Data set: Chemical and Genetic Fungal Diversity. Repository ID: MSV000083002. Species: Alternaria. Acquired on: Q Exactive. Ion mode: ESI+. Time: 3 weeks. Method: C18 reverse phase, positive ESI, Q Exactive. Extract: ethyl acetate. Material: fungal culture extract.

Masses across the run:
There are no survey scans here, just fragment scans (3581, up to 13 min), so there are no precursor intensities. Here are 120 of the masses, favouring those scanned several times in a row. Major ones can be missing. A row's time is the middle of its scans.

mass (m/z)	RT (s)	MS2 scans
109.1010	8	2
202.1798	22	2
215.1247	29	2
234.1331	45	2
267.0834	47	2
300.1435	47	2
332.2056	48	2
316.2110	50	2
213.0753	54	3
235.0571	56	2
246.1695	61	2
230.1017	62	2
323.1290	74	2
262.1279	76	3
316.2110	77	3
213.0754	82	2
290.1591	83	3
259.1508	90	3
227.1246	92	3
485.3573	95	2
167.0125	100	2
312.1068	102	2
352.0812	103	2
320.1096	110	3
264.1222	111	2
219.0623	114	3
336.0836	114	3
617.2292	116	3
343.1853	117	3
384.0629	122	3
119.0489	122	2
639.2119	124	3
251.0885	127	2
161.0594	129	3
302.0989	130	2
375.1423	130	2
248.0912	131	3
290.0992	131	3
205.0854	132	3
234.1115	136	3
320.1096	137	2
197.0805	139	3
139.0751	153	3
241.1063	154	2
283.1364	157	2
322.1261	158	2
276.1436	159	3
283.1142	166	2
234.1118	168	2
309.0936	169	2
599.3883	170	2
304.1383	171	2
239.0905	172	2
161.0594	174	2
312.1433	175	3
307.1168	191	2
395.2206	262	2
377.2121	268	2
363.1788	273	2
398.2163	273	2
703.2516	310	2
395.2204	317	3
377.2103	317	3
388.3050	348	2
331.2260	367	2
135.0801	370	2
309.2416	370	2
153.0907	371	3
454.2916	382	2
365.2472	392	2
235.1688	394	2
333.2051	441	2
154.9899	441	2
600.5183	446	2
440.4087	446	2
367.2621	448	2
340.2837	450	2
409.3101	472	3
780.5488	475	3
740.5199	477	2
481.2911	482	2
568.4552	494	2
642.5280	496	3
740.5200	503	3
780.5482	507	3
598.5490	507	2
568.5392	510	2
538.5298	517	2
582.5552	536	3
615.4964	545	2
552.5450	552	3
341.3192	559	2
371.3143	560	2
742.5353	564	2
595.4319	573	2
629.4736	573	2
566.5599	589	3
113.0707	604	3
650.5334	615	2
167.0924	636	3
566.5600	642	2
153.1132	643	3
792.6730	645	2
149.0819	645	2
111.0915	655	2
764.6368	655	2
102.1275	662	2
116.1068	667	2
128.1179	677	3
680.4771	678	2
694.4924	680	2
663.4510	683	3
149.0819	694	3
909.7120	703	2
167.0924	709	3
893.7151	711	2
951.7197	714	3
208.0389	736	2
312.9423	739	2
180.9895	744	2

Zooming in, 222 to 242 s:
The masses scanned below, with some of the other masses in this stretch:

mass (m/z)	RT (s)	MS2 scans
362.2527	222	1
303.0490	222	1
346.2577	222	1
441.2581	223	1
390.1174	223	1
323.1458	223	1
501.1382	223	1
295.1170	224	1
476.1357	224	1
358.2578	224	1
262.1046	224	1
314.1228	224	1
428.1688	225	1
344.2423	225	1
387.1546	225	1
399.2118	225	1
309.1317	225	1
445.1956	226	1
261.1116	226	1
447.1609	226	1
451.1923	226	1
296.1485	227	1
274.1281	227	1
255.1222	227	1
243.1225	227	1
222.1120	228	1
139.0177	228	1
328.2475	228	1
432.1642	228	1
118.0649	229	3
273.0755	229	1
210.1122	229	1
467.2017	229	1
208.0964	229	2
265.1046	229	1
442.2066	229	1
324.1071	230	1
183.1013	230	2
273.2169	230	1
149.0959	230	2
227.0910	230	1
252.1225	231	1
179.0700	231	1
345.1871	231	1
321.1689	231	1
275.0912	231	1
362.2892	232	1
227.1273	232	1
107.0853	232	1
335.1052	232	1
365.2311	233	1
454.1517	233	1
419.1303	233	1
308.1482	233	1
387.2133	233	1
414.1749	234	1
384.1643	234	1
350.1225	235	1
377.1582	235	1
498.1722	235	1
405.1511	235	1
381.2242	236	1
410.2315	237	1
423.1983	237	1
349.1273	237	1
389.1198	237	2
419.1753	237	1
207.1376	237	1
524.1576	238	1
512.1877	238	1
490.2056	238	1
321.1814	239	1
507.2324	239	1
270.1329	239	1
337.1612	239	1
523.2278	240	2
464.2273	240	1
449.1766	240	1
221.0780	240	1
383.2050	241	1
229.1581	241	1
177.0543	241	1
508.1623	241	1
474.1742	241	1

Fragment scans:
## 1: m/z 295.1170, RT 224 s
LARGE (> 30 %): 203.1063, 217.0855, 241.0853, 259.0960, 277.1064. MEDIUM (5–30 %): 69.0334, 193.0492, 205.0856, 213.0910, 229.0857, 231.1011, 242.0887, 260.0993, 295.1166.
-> Ion C15H19O6+, likely [M+H]+ of C15H18O6; structure open. (p = 0.99).
Annotated peaks: 295.1166 C15H19O6+ precursor; 277.1064 C15H17O5+ (loss of H2O); 259.0960 C15H15O4+ (loss of 2 H2O); 241.0853 C15H13O3+ (loss of 3 H2O); 231.1011 C14H15O3+ (loss of CH2O2 + H2O); 229.0857 C14H13O3+; 217.0855 C13H13O3+ (loss of C2H6O3); 213.0910 C14H13O2+; 205.0856 C12H13O3+ (loss of C3H6O3); 203.1063 C13H15O2+ (loss of C2H4O4); 193.0492 C10H9O4+; 69.0334 C4H5O+
Chance of each structure for C15H18O6 [M+H]+: COc1cc(O)c2c(c1)C1CC(O)C(O)CC1(C)OC2=O: 0.29; Scytalol A, COc1cc(O)c2c(c1)C(O)C1CC(C)(O)OCC1C2=O: 0.03; not listed: 0.68

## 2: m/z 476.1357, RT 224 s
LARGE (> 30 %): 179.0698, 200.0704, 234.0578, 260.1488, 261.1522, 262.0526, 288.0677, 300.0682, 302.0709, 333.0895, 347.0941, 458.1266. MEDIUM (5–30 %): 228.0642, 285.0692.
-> Precursor loses C5H7NO3 to 347.0941.

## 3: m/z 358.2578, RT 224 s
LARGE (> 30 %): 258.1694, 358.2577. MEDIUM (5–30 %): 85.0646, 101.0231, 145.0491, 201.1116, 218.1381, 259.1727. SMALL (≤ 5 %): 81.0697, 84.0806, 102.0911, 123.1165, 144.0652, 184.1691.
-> Ion C19H36NO5+, likely [M+H]+ of C19H35NO5; structure open. (p = 0.99).
Annotated peaks: 358.2577 C19H36NO5+ precursor; 258.1694 C13H24NO4+; 218.1381 C10H20NO4+; 201.1116 C10H17O4+; 184.1691 C11H22NO+; 145.0491 C6H9O4+; 123.1165 C9H15+; 102.0911 C5H12NO+; 101.0231 C4H5O3+; 85.0646 C5H9O+; 84.0806 C5H10N+
Chance of each structure for C19H35NO5 [M+H]+: CCCCOC(=O)CCC(=O)OCCN1C(C)(C)CC(O)CC1(C)C (in silico): 0.20; CC(C)COC(=O)CCC(=O)OCCN1C(C)(C)CC(O)CC1(C)C (in silico): 0.03; not listed: 0.77

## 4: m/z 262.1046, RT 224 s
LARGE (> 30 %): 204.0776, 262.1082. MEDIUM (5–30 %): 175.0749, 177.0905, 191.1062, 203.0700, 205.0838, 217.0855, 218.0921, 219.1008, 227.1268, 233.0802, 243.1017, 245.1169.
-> Unassigned.

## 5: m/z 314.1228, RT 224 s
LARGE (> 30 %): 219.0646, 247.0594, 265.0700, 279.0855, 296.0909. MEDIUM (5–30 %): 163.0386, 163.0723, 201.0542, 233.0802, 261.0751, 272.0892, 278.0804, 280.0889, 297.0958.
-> Ion C14H20NO7+, likely [M+NH4]+ of C14H16O7; structure open. (p = 1.00).
Annotated peaks: 279.0855 C14H15O6+ (loss of H2O + NH3); 265.0700 C13H13O6+; 261.0751 C14H13O5+ (loss of 2 H2O + NH3); 247.0594 C13H11O5+; 233.0802 C13H13O4+; 219.0646 C12H11O4+; 201.0542 C12H9O3+; 163.0386 C9H7O3+

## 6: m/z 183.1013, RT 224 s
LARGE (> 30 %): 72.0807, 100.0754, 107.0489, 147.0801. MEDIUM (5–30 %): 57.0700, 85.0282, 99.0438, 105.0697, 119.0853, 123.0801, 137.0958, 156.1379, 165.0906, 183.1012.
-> Ion formula C10H15O3+; adduct and structure open. (p = 0.98).
Annotated peaks: 183.1012 C10H15O3+ precursor; 165.0906 C10H13O2+ (loss of H2O); 147.0801 C10H11O+ (loss of 2 H2O); 137.0958 C9H13O+ (loss of CH2O2); 123.0801 C8H11O+ (loss of C2H4O2); 119.0853 C9H11+ (loss of CH2O2 + H2O); 107.0489 C7H7O+ (loss of C3H8O2); 105.0697 C8H9+ (loss of C2H6O3); 99.0438 C5H7O2+ (loss of C5H8O); 85.0282 C4H5O2+ (loss of C6H10O); 57.0700 C4H9+

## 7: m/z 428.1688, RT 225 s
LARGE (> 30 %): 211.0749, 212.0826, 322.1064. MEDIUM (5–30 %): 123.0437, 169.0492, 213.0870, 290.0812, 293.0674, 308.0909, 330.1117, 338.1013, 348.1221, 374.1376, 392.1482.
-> Precursor loses 2 H2O to 392.1482, 3 H2O to 374.1376. Fragments with one fitting formula: 169.0492 C8H9O4+, 123.0437 C7H7O2+. Candidate ion formulas, none certain: C15H30N3O9S+ 0.12.

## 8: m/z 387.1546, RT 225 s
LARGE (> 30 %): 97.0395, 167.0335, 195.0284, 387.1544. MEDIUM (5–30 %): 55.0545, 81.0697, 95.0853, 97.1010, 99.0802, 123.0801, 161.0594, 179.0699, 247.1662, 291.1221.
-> Ion C20H23N2O6+, likely [M+H]+ of C20H22N2O6; structure open. (p = 0.84).
Annotated peaks: 387.1544 C20H23N2O6+ precursor; 291.1221 C16H19O5+ (loss of C4H4N2O); 195.0284 C9H7O5+; 179.0699 C10H11O3+; 167.0335 C8H7O4+; 161.0594 C10H9O2+; 123.0801 C8H11O+; 99.0802 C6H11O+; 97.1010 C7H13+; 97.0395 C4H5N2O+; 95.0853 C7H11+; 81.0697 C6H9+; 55.0545 C4H7+

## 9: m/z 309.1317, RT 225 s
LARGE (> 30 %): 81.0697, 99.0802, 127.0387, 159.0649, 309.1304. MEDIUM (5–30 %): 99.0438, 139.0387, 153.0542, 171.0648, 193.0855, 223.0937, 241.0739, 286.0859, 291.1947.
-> Fragments with one fitting formula: 171.0648 C8H11O4+, 159.0649 C7H11O4+, 153.0542 C8H9O3+, 139.0387 C7H7O3+, 127.0387 C6H7O3+, 99.0802 C6H11O+, 99.0438 C5H7O2+, 81.0697 C6H9+. Candidate ion formulas, none certain: C16H21O6+ 0.22.

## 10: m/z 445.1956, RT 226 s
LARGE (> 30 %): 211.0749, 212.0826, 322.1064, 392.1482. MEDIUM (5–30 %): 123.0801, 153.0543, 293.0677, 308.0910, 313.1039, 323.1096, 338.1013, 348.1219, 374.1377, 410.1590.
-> Precursor loses H2O + NH3 to 410.1590. Fragments with one fitting formula: 153.0543 C8H9O3+, 123.0801 C8H11O+.

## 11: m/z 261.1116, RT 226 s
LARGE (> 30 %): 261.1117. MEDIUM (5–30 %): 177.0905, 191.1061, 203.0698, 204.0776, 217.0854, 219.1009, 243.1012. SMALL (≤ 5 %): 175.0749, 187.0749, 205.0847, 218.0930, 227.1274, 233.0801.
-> Ion formula C15H17O4+; adduct and structure open. (p = 1.00).
Annotated peaks: 261.1117 C15H17O4+ precursor; 243.1012 C15H15O3+ (loss of H2O); 233.0801 C13H13O4+ (loss of C2H4); 219.1009 C13H15O3+ (loss of C2H2O); 218.0930 C13H14O3+•; 217.0854 C13H13O3+ (loss of C2H4O); 205.0847 C12H13O3+ (loss of C3H4O); 204.0776 C12H12O3+•; 203.0698 C12H11O3+ (loss of C3H6O); 191.1061 C12H15O2+ (loss of C3H2O2); 187.0749 C12H11O2+ (loss of C3H6O2); 177.0905 C11H13O2+ (loss of C4H4O2); 175.0749 C11H11O2+ (loss of C4H6O2)

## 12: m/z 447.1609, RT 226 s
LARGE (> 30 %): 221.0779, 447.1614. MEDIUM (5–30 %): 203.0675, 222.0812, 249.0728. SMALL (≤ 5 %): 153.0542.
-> Ion C21H28NaO9+, likely [M+Na]+ of C21H28O9; structure open. This scan alone may not settle the call. (p = 0.86).
Annotated peaks: 447.1614 C21H28NaO9+ precursor; 249.0728 C11H14NaO5+; 221.0779 C10H14NaO4+; 203.0675 C10H12NaO3+; 153.0542 C8H9O3+

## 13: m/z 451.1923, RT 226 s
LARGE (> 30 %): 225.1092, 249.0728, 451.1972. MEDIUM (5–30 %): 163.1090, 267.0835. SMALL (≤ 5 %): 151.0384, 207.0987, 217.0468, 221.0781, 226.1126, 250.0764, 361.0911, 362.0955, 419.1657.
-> Candidate ion formulas, none certain: C21H32NaO9+ 0.30.

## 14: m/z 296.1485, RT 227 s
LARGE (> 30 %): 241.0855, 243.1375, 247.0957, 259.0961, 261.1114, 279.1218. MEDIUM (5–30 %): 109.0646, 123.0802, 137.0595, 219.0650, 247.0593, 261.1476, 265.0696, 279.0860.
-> Ion formula C15H22NO5+; adduct and structure open. (p = 0.99).
Annotated peaks: 279.1218 C15H19O5+ (loss of NH3); 261.1114 C15H17O4+ (loss of H2O + NH3); 247.0957 C14H15O4+; 219.0650 C12H11O4+; 137.0595 C8H9O2+; 123.0802 C8H11O+; 109.0646 C7H9O+

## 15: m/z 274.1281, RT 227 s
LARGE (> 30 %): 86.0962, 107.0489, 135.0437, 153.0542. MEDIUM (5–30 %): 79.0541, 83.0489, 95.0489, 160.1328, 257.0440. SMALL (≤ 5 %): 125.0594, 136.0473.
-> Ion formula C12H20NO6+; adduct and structure open. (p = 0.96).
Annotated peaks: 160.1328 C8H18NO2+; 153.0542 C8H9O3+; 135.0437 C8H7O2+; 107.0489 C7H7O+; 95.0489 C6H7O+; 83.0489 C5H7O+; 79.0541 C6H7+

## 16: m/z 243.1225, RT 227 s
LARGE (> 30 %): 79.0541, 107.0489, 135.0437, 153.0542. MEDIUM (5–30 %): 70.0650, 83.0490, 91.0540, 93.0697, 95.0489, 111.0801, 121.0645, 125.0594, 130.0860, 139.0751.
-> Best ion formula, uncertain: C12H19O5+. (p = 0.56).
Annotated peaks: 153.0542 C8H9O3+ (loss of C4H10O2); 139.0751 C8H11O2+; 125.0594 C7H9O2+; 121.0645 C8H9O+; 111.0801 C7H11O+; 107.0489 C7H7O+; 95.0489 C6H7O+; 93.0697 C7H9+; 91.0540 C7H7+; 83.0490 C5H7O+; 79.0541 C6H7+
Chance of each structure for C12H18O5 [M+H]+: COC1C(C=CC(C)=O)OC2OC(C)(C)OC21: 0.21; Phomopsiketone B, CCCC1OCC2=C(C(O)C(O)CC2=O)C1O: 0.03; C=CCC1OC(=O)C2OC(C)(C)OC2C1OC: 0.03; not listed: 0.73

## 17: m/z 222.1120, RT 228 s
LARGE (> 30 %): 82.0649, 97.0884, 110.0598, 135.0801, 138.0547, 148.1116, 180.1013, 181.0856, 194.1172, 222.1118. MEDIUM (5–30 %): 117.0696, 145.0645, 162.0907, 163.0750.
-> Ion formula C12H16NO3+; adduct and structure open. (p = 0.99).
Annotated peaks: 222.1118 C12H16NO3+ precursor; 194.1172 C11H16NO2+ (loss of CO); 181.0856 C10H13O3+ (loss of C2H3N); 180.1013 C10H14NO2+ (loss of C2H2O); 163.0750 C10H11O2+ (loss of C2H5NO); 162.0907 C10H12NO+ (loss of C2H4O2); 148.1116 C10H14N+ (loss of C2H2O3); 145.0645 C10H9O+ (loss of C2H7NO2); 138.0547 C7H8NO2+ (loss of C5H8O); 135.0801 C9H11O+ (loss of C3H5NO2); 117.0696 C9H9+; 110.0598 C6H8NO+; 82.0649 C5H8N+

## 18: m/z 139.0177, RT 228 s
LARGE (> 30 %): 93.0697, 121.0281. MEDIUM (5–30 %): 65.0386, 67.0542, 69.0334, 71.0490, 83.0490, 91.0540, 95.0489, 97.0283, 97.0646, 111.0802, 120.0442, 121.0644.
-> Reads as calcium adduct ion (CaC4H7N2O+). This scan alone may not settle the call. (p = 0.77)

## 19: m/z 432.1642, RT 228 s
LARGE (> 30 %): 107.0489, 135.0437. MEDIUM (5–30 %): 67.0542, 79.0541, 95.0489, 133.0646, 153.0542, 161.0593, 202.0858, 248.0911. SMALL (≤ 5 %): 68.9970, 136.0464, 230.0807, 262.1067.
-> Ion formula C22H26NO8+; adduct and structure open. (p = 0.98).
Annotated peaks: 262.1067 C14H16NO4+; 248.0911 C13H14NO4+; 202.0858 C12H12NO2+; 161.0593 C10H9O2+; 153.0542 C8H9O3+; 135.0437 C8H7O2+; 133.0646 C9H9O+; 107.0489 C7H7O+; 95.0489 C6H7O+; 79.0541 C6H7+; 68.9970 C3HO2+; 67.0542 C5H7+

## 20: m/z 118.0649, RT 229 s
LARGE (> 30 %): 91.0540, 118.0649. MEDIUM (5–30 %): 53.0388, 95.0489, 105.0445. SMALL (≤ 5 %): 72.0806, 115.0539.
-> Ion formula C8H8N+; adduct and structure open. (p = 1.00).
Annotated peaks: 118.0649 C8H8N+ precursor; 91.0540 C7H7+ (loss of HCN); 53.0388 C4H5+ (loss of C4H3N)

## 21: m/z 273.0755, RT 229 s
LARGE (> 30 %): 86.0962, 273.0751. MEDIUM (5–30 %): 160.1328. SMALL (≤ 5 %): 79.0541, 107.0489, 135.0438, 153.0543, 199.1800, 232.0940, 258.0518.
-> Fragments with one fitting formula: 153.0543 C8H9O3+, 107.0489 C7H7O+, 86.0962 C5H12N+.

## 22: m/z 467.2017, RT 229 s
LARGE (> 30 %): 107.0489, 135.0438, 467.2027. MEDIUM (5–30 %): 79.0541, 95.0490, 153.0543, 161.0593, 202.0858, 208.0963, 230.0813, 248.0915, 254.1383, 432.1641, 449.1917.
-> Reads as calcium adduct ion (CaC18H37NO10+). (p = 0.51)

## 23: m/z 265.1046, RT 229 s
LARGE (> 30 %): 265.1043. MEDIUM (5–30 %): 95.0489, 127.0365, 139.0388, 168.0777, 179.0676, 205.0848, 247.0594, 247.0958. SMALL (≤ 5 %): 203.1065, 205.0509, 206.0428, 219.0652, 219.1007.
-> Precursor loses C2H4O2 to 205.0848. Fragments with one fitting formula: 139.0388 C7H7O3+, 95.0489 C6H7O+. Candidate ion formulas, none certain: C12H18NaO5+ 0.10.

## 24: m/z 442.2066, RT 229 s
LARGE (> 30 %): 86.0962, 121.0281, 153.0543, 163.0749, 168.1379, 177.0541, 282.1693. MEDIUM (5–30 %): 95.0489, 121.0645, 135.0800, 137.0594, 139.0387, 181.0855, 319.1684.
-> Comes out with scan 12, and the two masses fit one molecule, C21H28O9, as [M+Na]+ there and [M+NH4]+ here. The ion is then C21H32NO9+.
Annotated peaks: 282.1693 C15H24NO4+; 181.0855 C10H13O3+; 177.0541 C10H9O3+; 168.1379 C10H18NO+; 163.0749 C10H11O2+; 153.0543 C8H9O3+; 139.0387 C7H7O3+; 137.0594 C8H9O2+; 135.0800 C9H11O+; 121.0645 C8H9O+; 121.0281 C7H5O2+; 95.0489 C6H7O+

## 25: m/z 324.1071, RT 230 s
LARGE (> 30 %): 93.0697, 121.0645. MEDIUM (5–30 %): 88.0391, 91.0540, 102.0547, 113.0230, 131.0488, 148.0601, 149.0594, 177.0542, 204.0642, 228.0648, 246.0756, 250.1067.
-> Ion formula C15H18NO7+; adduct and structure open. (p = 0.98).
Annotated peaks: 250.1067 C13H16NO4+ (loss of C2H2O3); 246.0756 C13H12NO4+ (loss of C2H6O3); 228.0648 C13H10NO3+; 204.0642 C11H10NO3+; 177.0542 C10H9O3+; 149.0594 C9H9O2+; 148.0601 C5H10NO4+; 131.0488 C9H7O+; 121.0645 C8H9O+; 113.0230 C5H5O3+; 102.0547 C4H8NO2+; 93.0697 C7H9+; 91.0540 C7H7+; 88.0391 C3H6NO2+

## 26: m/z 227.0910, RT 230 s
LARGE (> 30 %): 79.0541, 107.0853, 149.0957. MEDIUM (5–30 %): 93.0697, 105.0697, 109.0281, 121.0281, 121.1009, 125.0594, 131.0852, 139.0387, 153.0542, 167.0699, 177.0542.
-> Ion C11H15O5+, likely [M+H]+ of C11H14O5; structure open. (p = 0.76).
Annotated peaks: 177.0542 C10H9O3+; 167.0699 C9H11O3+ (loss of C2H4O2); 153.0542 C8H9O3+ (loss of C3H6O2); 149.0957 C10H13O+ (loss of CH2O4); 139.0387 C7H7O3+ (loss of C4H8O2); 131.0852 C10H11+ (loss of CH4O5); 125.0594 C7H9O2+; 121.0281 C7H5O2+; 109.0281 C6H5O2+; 107.0853 C8H11+; 105.0697 C8H9+; 93.0697 C7H9+; 79.0541 C6H7+

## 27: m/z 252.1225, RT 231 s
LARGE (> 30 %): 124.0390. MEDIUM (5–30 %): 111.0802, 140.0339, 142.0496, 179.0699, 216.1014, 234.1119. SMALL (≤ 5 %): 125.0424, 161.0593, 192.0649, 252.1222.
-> Ion C13H18NO4+, likely [M+H]+ of C13H17NO4; structure open. (p = 0.77).
Annotated peaks: 252.1222 C13H18NO4+ precursor; 234.1119 C13H16NO3+ (loss of H2O); 216.1014 C13H14NO2+ (loss of 2 H2O); 192.0649 C10H10NO3+ (loss of C3H8O); 179.0699 C10H11O3+ (loss of C3H7NO); 142.0496 C6H8NO3+; 140.0339 C6H6NO3+; 124.0390 C6H6NO2+; 111.0802 C7H11O+

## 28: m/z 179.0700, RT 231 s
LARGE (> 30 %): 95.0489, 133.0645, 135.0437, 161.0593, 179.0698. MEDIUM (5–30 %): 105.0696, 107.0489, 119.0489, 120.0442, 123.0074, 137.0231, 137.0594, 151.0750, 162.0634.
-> Ion formula C10H11O3+; adduct and structure open. (p = 1.00).
Annotated peaks: 179.0698 C10H11O3+ precursor; 161.0593 C10H9O2+ (loss of H2O); 151.0750 C9H11O2+ (loss of CO); 137.0594 C8H9O2+ (loss of C2H2O); 137.0231 C7H5O3+ (loss of C3H6); 135.0437 C8H7O2+ (loss of C2H4O); 133.0645 C9H9O+ (loss of CH2O2); 119.0489 C8H7O+ (loss of C2H4O2); 107.0489 C7H7O+ (loss of C3H4O2); 105.0696 C8H9+ (loss of C2H2O3); 95.0489 C6H7O+ (loss of C4H4O2)

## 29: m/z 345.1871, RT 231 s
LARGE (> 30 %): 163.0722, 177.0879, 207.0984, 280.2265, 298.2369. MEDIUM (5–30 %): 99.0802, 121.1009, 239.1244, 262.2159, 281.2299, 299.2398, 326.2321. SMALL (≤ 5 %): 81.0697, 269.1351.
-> Best ion formula, uncertain: C15H30NaO7+. This ion alone may not settle the call. (p = 0.61).
Annotated peaks: 269.1351 C12H22NaO5+ (loss of C3H8O2); 239.1244 C11H20NaO4+; 99.0802 C6H11O+; 81.0697 C6H9+

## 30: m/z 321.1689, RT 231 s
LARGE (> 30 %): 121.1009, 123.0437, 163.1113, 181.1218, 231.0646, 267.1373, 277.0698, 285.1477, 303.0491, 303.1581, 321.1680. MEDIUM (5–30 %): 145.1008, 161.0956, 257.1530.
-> Ion C18H25O5+, likely [M+H]+ of C18H24O5; structure open. (p = 0.94).
Annotated peaks: 321.1680 C18H25O5+ precursor; 303.1581 C18H23O4+ (loss of H2O); 285.1477 C18H21O3+ (loss of 2 H2O); 267.1373 C18H19O2+ (loss of 3 H2O); 257.1530 C17H21O2+ (loss of CH2O2 + H2O); 181.1218 C11H17O2+; 163.1113 C11H15O+; 161.0956 C11H13O+; 145.1008 C11H13+; 123.0437 C7H7O2+
Chance of each structure for C18H24O5 [M+H]+: CC12CCC3C(CCC4(O)C(O)C(=O)C=CC34O)C1CCC2=O: 0.04; Tricycloalternarene L, CC(CCC(=O)O)C1=CCC2(C)OC3=C(CC12)C(=O)CCC3O: 0.03; Tricycloalternarene a, CC(CCC(=O)O)C1=CCC2(C)OC3=C(CC12)C(=O)C(O)CC3: 0.03; not listed: 0.90

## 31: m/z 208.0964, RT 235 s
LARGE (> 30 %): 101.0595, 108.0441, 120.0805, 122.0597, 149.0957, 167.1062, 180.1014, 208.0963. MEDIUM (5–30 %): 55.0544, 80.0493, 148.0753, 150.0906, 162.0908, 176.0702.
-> Ion formula C11H14NO3+; adduct and structure open. (p = 0.99).
Annotated peaks: 208.0963 C11H14NO3+ precursor; 180.1014 C10H14NO2+ (loss of CO); 176.0702 C10H10NO2+ (loss of CH4O); 162.0908 C10H12NO+ (loss of CH2O2); 150.0906 C9H12NO+ (loss of C2H2O2); 149.0957 C10H13O+ (loss of CHNO2); 148.0753 C9H10NO+ (loss of C2H4O2); 122.0597 C7H8NO+ (loss of C4H6O2); 120.0805 C8H10N+ (loss of C3H4O3); 108.0441 C6H6NO+; 101.0595 C5H9O2+; 80.0493 C5H6N+; 55.0544 C4H7+

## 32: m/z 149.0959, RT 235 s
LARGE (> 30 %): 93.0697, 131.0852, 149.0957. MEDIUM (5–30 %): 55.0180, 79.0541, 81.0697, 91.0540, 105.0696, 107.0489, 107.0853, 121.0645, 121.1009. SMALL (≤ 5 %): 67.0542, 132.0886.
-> Ion formula C10H13O+; adduct and structure open. (p = 1.00).
Annotated peaks: 149.0957 C10H13O+ precursor; 131.0852 C10H11+ (loss of H2O); 121.0645 C8H9O+ (loss of C2H4); 107.0853 C8H11+ (loss of C2H2O); 107.0489 C7H7O+ (loss of C3H6); 105.0696 C8H9+ (loss of C2H4O); 93.0697 C7H9+ (loss of C3H4O); 91.0540 C7H7+ (loss of C3H6O); 81.0697 C6H9+ (loss of C4H4O); 79.0541 C6H7+ (loss of C4H6O); 67.0542 C5H7+ (loss of C5H6O); 55.0180 C3H3O+ (loss of C7H10)

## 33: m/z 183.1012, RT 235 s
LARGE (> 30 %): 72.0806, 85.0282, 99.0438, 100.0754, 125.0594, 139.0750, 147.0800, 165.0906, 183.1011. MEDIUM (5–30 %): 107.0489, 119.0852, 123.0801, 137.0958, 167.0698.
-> Ion formula C10H15O3+; adduct and structure open. (p = 0.98).
Annotated peaks: 183.1011 C10H15O3+ precursor; 167.0698 C9H11O3+ (loss of CH4); 165.0906 C10H13O2+ (loss of H2O); 147.0800 C10H11O+ (loss of 2 H2O); 139.0750 C8H11O2+ (loss of C2H4O); 137.0958 C9H13O+ (loss of CH2O2); 125.0594 C7H9O2+ (loss of C3H6O); 123.0801 C8H11O+ (loss of C2H4O2); 119.0852 C9H11+ (loss of CH2O2 + H2O); 107.0489 C7H7O+ (loss of C3H8O2); 99.0438 C5H7O2+ (loss of C5H8O); 85.0282 C4H5O2+ (loss of C6H10O)

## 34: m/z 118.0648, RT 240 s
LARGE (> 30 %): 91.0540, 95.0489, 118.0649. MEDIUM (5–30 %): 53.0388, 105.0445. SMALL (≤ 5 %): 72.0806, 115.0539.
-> Ion formula C8H8N+; adduct and structure open. (p = 1.00).
Annotated peaks: 118.0649 C8H8N+ precursor; 91.0540 C7H7+ (loss of HCN); 53.0388 C4H5+ (loss of C4H3N)

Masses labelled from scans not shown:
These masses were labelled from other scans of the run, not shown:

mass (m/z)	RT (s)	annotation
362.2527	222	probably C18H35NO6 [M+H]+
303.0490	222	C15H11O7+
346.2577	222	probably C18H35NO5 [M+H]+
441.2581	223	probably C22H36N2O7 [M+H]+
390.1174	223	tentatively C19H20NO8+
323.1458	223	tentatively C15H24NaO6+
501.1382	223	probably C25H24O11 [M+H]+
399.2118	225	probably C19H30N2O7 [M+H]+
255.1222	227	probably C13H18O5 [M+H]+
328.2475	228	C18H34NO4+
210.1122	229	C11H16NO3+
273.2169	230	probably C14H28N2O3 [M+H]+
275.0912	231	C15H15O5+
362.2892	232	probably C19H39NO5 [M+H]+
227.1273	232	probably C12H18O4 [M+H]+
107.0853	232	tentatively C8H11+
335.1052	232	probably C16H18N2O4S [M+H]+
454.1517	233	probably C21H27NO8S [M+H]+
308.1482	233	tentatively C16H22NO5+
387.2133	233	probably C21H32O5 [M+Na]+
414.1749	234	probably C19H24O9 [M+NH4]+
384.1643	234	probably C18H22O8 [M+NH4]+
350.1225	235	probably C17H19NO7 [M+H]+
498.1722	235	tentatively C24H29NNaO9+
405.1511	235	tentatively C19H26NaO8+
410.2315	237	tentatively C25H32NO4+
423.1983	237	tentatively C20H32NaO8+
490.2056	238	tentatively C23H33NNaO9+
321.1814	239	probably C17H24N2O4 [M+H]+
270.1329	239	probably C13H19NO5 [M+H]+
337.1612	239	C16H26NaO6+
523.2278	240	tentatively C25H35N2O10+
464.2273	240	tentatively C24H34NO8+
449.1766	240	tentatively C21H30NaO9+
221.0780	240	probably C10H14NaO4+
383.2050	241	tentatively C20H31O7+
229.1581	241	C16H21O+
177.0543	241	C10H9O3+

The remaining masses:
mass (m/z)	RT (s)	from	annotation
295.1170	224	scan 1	probably C15H18O6 [M+H]+
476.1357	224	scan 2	no label
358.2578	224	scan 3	probably C19H35NO5 [M+H]+
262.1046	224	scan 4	no label
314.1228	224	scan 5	probably C14H16O7 [M+NH4]+
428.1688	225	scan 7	no label
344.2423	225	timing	probably [M+H-H2O]+ of the molecule that gives 362.2527 (C18H35NO6)
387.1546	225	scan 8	probably C20H22N2O6 [M+H]+
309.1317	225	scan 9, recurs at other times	no label (perhaps background, or a peak's tail)
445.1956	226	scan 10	no label
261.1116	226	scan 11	C15H17O4+
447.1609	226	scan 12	probably C21H28O9 [M+Na]+
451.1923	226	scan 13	no label
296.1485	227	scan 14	C15H22NO5+
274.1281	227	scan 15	C12H20NO6+
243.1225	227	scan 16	tentatively C12H19O5+
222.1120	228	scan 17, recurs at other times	C12H16NO3+ (perhaps background, or a peak's tail)
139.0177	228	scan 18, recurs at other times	probably a calcium adduct ion (perhaps background, or a peak's tail)
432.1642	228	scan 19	C22H26NO8+
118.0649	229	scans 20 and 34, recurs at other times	C8H8N+ (perhaps background, or a peak's tail)
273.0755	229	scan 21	no label
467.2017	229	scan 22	probably a calcium adduct ion
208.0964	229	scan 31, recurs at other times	C11H14NO3+ (perhaps background, or a peak's tail)
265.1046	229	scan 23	no label
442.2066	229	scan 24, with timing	probably [M+NH4]+ of the molecule that gives 447.1609 (C21H28O9)
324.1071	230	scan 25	C15H18NO7+
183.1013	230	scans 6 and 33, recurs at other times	C10H15O3+ (perhaps background, or a peak's tail)
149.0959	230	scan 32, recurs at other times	C10H13O+ (perhaps background, or a peak's tail)
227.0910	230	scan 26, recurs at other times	probably C11H14O5 [M+H]+ (perhaps background, or a peak's tail)
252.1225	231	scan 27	probably C13H17NO4 [M+H]+
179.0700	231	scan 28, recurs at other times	C10H11O3+ (perhaps background, or a peak's tail)
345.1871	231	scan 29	tentatively C15H30NaO7+
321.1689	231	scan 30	probably C18H24O5 [M+H]+
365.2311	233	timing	probably [M+H]+ of the molecule that gives 387.2133 (C21H32O5)
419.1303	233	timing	probably [M+Na]+ of the molecule that gives 414.1749 (C19H24O9)
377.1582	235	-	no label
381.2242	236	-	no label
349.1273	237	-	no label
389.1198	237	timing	probably [M+Na]+ of the molecule that gives 384.1643 (C18H22O8)
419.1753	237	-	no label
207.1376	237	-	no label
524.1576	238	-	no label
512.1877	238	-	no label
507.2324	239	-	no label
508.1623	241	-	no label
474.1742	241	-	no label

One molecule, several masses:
- At 222 s, 2 masses probably come from one molecule, C18H35NO6: 362.2527 [M+H]+ and 344.2423 [M+H-H2O]+.
- At 226 s, 2 masses probably come from one molecule, C21H28O9: 447.1609 [M+Na]+ and 442.2066 [M+NH4]+.
- At 233 s, 2 masses probably come from one molecule, C21H32O5: 387.2133 [M+Na]+ and 365.2311 [M+H]+.
- At 234 s, 2 masses probably come from one molecule, C19H24O9: 414.1749 [M+NH4]+ and 419.1303 [M+Na]+.
- At 234 s, 2 masses probably come from one molecule, C18H22O8: 384.1643 [M+NH4]+ and 389.1198 [M+Na]+.